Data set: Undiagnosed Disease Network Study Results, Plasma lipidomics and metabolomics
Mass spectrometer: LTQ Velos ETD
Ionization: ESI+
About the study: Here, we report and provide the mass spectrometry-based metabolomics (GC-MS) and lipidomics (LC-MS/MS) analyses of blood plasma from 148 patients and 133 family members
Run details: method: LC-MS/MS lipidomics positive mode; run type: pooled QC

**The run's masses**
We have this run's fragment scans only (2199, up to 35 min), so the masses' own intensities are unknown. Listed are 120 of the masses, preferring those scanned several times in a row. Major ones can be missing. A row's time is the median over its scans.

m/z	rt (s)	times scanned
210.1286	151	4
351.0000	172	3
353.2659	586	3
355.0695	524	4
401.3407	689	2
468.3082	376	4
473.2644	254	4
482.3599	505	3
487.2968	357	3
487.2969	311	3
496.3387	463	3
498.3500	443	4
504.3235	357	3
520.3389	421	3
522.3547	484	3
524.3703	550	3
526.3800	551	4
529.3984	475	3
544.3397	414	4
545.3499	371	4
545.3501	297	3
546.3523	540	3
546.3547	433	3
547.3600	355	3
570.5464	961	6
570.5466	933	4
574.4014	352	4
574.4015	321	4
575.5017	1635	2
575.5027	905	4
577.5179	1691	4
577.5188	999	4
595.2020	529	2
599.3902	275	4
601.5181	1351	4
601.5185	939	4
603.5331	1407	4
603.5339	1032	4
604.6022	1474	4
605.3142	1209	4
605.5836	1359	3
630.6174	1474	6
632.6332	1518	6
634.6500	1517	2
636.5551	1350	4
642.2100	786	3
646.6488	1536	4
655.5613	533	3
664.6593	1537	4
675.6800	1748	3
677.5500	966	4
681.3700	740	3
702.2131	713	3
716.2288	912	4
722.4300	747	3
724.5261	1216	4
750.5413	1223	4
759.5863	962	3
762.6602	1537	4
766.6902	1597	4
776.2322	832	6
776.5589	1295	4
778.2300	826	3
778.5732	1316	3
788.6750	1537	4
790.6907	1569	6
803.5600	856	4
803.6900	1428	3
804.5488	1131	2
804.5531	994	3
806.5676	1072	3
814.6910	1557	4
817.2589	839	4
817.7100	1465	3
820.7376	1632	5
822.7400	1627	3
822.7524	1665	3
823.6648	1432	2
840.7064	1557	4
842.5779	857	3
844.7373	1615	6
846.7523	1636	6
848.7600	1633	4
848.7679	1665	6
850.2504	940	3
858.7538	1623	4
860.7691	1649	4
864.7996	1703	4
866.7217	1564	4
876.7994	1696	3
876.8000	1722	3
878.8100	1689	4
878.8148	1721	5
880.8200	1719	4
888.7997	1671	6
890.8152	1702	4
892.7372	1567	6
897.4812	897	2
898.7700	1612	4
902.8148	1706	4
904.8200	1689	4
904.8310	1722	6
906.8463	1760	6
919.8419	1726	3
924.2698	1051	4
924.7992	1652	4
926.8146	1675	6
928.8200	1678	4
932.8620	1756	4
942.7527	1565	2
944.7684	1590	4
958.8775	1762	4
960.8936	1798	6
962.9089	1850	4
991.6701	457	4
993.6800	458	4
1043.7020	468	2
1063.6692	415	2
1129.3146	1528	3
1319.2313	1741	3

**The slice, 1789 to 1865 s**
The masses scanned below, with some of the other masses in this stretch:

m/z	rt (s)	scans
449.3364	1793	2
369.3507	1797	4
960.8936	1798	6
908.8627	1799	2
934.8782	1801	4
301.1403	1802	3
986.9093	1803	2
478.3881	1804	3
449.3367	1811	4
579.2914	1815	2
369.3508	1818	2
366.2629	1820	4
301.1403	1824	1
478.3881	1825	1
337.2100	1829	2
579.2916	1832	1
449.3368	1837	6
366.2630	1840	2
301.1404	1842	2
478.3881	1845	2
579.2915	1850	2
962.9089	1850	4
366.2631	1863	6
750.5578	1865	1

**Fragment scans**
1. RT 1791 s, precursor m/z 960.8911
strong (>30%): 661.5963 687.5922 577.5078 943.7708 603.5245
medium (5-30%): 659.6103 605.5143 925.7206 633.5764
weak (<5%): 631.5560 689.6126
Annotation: Ion formula C61H118NO6+; adduct and structure open.

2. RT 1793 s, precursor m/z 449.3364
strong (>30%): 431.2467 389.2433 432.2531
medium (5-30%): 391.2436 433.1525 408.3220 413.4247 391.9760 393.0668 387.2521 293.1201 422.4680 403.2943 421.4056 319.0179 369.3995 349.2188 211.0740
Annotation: Best ion formula, uncertain: C26H45N2O4+. A better scan would help confirm this. Some main peaks are unassigned, so the spectrum may be mixed.

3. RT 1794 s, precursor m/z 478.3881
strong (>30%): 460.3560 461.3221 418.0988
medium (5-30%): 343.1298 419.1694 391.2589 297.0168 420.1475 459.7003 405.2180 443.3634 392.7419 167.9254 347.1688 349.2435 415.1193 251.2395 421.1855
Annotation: Best ion formula, uncertain: C29H52NO4+. Some main peaks are unassigned, so the spectrum may be mixed.

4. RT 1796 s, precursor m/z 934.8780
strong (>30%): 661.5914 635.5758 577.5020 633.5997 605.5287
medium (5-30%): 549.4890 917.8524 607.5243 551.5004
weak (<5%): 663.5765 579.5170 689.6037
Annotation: Ion formula C59H116NO6+; adduct and structure open. Some main peaks are unassigned, so the spectrum may be mixed.

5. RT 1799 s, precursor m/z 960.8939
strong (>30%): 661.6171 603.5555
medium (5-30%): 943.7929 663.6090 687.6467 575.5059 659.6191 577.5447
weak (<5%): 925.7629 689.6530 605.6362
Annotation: Ion formula C61H118NO6+; adduct and structure open.

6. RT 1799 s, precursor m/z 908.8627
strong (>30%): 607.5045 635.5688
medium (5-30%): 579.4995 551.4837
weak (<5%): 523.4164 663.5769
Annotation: Ion formula C57H114NO6+; adduct and structure open. Some main peaks are unassigned, so the spectrum may be mixed.

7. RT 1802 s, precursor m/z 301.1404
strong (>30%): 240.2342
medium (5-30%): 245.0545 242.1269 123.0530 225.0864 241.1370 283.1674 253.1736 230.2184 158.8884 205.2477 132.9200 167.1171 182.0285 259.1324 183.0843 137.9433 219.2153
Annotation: Best ion formula, uncertain: C16H22NaO4+. A better scan would help confirm this. Some main peaks are unassigned, so the spectrum may be mixed.

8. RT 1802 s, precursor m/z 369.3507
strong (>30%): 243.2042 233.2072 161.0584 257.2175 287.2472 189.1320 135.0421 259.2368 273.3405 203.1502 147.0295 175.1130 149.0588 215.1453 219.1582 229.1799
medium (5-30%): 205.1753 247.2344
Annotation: Ion formula C27H45+; adduct and structure open. A better scan would help confirm this. Some main peaks are unassigned, so the spectrum may be mixed.

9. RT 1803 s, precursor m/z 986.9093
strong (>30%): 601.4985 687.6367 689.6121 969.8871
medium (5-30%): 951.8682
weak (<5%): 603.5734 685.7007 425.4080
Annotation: Best ion formula, uncertain: C63H120NO6+.

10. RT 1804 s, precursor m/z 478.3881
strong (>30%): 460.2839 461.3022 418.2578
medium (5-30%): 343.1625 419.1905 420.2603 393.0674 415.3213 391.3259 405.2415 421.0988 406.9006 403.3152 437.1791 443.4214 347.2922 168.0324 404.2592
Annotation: Best ion formula, uncertain: C29H52NO4+. A better scan would help confirm this. Some main peaks are unassigned, so the spectrum may be mixed.

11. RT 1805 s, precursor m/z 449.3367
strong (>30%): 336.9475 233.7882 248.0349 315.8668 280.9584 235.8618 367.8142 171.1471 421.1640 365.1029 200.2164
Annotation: Best ion formula, uncertain: C26H45N2O4+. A better scan would help confirm this.

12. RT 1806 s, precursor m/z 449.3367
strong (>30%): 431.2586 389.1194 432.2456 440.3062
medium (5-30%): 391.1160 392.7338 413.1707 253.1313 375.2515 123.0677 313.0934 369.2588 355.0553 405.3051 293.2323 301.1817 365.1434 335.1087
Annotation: Best ion formula, uncertain: C26H45N2O4+. A better scan would help confirm this. Some main peaks are unassigned, so the spectrum may be mixed.

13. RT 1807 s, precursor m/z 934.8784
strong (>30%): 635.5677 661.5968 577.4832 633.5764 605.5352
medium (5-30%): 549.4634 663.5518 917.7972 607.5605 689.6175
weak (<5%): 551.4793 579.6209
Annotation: Best ion formula, uncertain: C59H116NO6+. Some main peaks are unassigned, so the spectrum may be mixed.

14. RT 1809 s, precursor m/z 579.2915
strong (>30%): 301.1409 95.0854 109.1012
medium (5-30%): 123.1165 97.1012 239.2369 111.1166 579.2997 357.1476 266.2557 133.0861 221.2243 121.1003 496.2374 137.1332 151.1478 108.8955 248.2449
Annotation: Best ion formula, uncertain: C32H44NaO8+.
Peak formulas, by exact mass: 579.2997 C32H44NaO8+ precursor | 357.1476 C22H22NaO3+ | 301.1409 C16H22NaO4+ | 239.2369 C16H31O+ | 151.1478 C11H19+ | 137.1332 C10H17+ | 123.1165 C9H15+ | 121.1003 C9H13+ | 111.1166 C8H15+ | 109.1012 C8H13+ | 97.1012 C7H13+ | 95.0854 C7H11+

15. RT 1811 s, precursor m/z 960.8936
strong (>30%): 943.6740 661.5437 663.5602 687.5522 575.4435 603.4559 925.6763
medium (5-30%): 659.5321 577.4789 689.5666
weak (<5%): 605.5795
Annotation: Best ion formula, uncertain: C61H118NO6+. Some main peaks are unassigned, so the spectrum may be mixed.

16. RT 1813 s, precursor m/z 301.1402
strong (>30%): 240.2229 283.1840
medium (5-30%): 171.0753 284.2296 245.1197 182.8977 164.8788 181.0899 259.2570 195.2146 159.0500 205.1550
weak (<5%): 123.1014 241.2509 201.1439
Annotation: Best ion formula, uncertain: C16H22NaO4+. A better scan would help confirm this. Some main peaks are unassigned, so the spectrum may be mixed.

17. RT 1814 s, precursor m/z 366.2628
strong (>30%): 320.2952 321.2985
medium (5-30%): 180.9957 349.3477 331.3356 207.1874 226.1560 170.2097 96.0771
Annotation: Best ion formula, uncertain: C21H36NO4+. A better scan would help confirm this.

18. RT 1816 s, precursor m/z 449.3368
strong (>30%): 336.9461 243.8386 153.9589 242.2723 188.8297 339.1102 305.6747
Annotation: Best ion formula, uncertain: C26H45N2O4+. A better scan would help confirm this.

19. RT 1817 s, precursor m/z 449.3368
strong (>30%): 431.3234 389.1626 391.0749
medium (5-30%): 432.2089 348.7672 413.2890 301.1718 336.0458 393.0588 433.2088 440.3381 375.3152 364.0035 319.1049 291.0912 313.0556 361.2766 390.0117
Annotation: Best ion formula, uncertain: C26H45N2O4+. Some main peaks are unassigned, so the spectrum may be mixed.

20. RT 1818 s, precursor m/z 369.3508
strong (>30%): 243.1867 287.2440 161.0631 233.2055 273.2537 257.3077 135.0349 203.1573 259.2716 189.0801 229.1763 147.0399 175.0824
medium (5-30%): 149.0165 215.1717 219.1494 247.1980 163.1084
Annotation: Best ion formula, uncertain: C27H45+. A better scan would help confirm this. Some main peaks are unassigned, so the spectrum may be mixed.

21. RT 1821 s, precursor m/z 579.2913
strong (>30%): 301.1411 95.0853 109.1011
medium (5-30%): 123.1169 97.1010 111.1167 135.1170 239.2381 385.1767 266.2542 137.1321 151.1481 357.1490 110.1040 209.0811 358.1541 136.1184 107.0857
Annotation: Best ion formula, uncertain: C32H44NaO8+. A better scan would help confirm this.
Peak formulas, by exact mass: 385.1767 C24H26NaO3+ | 301.1411 C16H22NaO4+ | 239.2381 C16H31O+ | 209.0811 C11H13O4+ | 151.1481 C11H19+ | 137.1321 C10H17+ | 135.1170 C10H15+ | 123.1169 C9H15+ | 111.1167 C8H15+ | 109.1011 C8H13+ | 107.0857 C8H11+ | 97.1010 C7H13+ | 95.0853 C7H11+

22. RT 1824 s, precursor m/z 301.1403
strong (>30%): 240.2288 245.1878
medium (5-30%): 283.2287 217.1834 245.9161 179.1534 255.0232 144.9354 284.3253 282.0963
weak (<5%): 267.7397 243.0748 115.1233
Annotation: Best ion formula, uncertain: C16H22NaO4+. A better scan would help confirm this. Some main peaks are unassigned, so the spectrum may be mixed.

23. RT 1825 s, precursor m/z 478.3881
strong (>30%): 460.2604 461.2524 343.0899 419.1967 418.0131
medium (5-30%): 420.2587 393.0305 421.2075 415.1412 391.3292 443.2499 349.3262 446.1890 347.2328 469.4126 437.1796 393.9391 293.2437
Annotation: Best ion formula, uncertain: C29H52NO4+. A better scan would help confirm this. Some main peaks are unassigned, so the spectrum may be mixed.

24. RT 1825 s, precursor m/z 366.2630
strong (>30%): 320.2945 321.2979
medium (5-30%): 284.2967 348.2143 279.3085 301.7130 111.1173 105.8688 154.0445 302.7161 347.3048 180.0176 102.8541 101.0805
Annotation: Best ion formula, uncertain: C21H36NO4+. A better scan would help confirm this.

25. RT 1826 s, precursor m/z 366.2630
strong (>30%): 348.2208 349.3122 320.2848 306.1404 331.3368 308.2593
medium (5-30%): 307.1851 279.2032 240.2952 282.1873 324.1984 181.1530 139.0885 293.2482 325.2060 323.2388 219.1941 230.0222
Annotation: Best ion formula, uncertain: C21H36NO4+. Some main peaks are unassigned, so the spectrum may be mixed.

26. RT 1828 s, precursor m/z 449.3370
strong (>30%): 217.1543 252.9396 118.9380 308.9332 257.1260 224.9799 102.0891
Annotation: Best ion formula, uncertain: C26H45N2O4+.

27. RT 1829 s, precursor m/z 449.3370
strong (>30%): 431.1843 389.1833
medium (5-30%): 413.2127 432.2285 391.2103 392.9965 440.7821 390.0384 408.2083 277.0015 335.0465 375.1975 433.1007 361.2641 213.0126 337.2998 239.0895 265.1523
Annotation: Best ion formula, uncertain: C26H45N2O4+. A better scan would help confirm this. Some main peaks are unassigned, so the spectrum may be mixed.

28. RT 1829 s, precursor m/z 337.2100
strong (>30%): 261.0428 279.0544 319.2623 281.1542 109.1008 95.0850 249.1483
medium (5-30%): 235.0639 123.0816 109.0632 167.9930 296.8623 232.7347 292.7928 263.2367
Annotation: Best ion formula, uncertain: C18H29N2O4+. A better scan would help confirm this.

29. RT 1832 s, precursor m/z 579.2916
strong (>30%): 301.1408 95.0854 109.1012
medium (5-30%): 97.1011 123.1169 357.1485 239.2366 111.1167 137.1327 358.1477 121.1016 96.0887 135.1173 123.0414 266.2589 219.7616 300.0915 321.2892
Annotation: Best ion formula, uncertain: C32H44NaO8+.
Peak formulas, by exact mass: 301.1408 C16H22NaO4+ | 239.2366 C16H31O+ | 137.1327 C10H17+ | 135.1173 C10H15+ | 123.1169 C9H15+ | 123.0414 C5H8NaO2+ | 121.1016 C9H13+ | 111.1167 C8H15+ | 109.1012 C8H13+ | 97.1011 C7H13+ | 95.0854 C7H11+

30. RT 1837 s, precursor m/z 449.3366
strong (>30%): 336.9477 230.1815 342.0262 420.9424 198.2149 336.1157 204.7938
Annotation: Best ion formula, uncertain: C26H45N2O4+. A better scan would help confirm this.

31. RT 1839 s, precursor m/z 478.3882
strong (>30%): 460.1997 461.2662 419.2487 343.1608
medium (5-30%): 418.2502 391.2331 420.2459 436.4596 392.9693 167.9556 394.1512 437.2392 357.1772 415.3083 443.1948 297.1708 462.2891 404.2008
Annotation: Best ion formula, uncertain: C29H52NO4+. A better scan would help confirm this. Some main peaks are unassigned, so the spectrum may be mixed.

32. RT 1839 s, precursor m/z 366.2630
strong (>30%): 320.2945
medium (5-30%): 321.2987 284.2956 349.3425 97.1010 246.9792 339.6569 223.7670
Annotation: Best ion formula, uncertain: C21H36NO4+. A better scan would help confirm this.

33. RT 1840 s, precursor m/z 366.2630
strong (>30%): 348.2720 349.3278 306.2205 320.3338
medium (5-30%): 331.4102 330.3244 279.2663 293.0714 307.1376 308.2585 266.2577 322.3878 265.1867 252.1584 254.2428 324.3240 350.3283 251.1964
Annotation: Best ion formula, uncertain: C21H36NO4+. A better scan would help confirm this. Some main peaks are unassigned, so the spectrum may be mixed.

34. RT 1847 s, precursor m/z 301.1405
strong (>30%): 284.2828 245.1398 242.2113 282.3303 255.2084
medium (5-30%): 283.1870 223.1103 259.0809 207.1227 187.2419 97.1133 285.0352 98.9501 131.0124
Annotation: Best ion formula, uncertain: C16H22NaO4+. A better scan would help confirm this. Some main peaks are unassigned, so the spectrum may be mixed.

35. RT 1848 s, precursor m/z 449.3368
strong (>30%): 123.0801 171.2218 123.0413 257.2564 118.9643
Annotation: Best ion formula, uncertain: C26H45N2O4+. A better scan would help confirm this.

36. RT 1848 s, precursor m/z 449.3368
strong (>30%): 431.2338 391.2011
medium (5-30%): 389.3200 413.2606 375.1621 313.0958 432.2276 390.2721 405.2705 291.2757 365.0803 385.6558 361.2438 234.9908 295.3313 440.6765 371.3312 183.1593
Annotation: Best ion formula, uncertain: C26H45N2O4+. A better scan would help confirm this. Some main peaks are unassigned, so the spectrum may be mixed.

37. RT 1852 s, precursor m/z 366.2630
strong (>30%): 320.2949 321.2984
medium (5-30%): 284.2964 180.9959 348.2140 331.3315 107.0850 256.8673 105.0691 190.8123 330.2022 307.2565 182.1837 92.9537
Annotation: Best ion formula, uncertain: C21H36NO4+. A better scan would help confirm this.

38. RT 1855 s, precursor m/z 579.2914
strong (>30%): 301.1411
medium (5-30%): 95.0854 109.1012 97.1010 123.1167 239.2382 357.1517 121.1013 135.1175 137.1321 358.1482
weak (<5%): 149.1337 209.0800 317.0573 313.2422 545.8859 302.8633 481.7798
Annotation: Best ion formula, uncertain: C32H44NaO8+.
Peak formulas, by exact mass: 357.1517 C15H26NaO8+ | 301.1411 C16H22NaO4+ | 239.2382 C16H31O+ | 209.0800 C11H13O4+ | 137.1321 C10H17+ | 135.1175 C10H15+ | 123.1167 C9H15+ | 121.1013 C9H13+ | 109.1012 C8H13+ | 97.1010 C7H13+ | 95.0854 C7H11+

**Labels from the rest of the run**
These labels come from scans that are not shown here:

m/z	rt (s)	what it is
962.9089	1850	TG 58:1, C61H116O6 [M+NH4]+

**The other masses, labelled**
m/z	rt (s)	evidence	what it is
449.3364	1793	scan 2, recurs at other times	tentatively C26H45N2O4+ (the spectrum may be mixed) (perhaps background, or a peak's tail)
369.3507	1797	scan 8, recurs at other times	probably C27H45+ (the spectrum may be mixed) (perhaps background, or a peak's tail)
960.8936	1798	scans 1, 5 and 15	probably C61H118NO6+
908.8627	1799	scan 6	probably C57H114NO6+ (the spectrum may be mixed)
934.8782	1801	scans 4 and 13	probably C59H116NO6+ (the spectrum may be mixed)
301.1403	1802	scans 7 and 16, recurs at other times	tentatively C16H22NaO4+ (the spectrum may be mixed) (perhaps background, or a peak's tail)
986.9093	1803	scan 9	tentatively C63H120NO6+
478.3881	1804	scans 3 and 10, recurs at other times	tentatively C29H52NO4+ (the spectrum may be mixed) (perhaps background, or a peak's tail)
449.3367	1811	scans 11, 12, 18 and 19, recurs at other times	tentatively C26H45N2O4+ (perhaps background, or a peak's tail)
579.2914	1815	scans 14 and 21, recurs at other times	tentatively C32H44NaO8+ (perhaps background, or a peak's tail)
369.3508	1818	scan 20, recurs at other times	tentatively C27H45+ (the spectrum may be mixed) (perhaps background, or a peak's tail)
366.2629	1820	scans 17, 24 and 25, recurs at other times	tentatively C21H36NO4+ (perhaps background, or a peak's tail)
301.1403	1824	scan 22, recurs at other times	tentatively C16H22NaO4+ (the spectrum may be mixed) (perhaps background, or a peak's tail)
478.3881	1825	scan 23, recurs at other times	tentatively C29H52NO4+ (the spectrum may be mixed) (perhaps background, or a peak's tail)
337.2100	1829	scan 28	tentatively C18H29N2O4+
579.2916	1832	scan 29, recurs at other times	tentatively C32H44NaO8+ (perhaps background, or a peak's tail)
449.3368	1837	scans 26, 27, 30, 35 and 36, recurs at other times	tentatively C26H45N2O4+ (perhaps background, or a peak's tail)
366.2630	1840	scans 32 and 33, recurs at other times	tentatively C21H36NO4+ (perhaps background, or a peak's tail)
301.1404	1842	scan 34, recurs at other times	tentatively C16H22NaO4+ (the spectrum may be mixed) (perhaps background, or a peak's tail)
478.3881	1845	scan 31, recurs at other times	tentatively C29H52NO4+ (the spectrum may be mixed) (perhaps background, or a peak's tail)
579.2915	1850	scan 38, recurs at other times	tentatively C32H44NaO8+ (perhaps background, or a peak's tail)
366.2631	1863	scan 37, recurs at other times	tentatively C21H36NO4+ (perhaps background, or a peak's tail)
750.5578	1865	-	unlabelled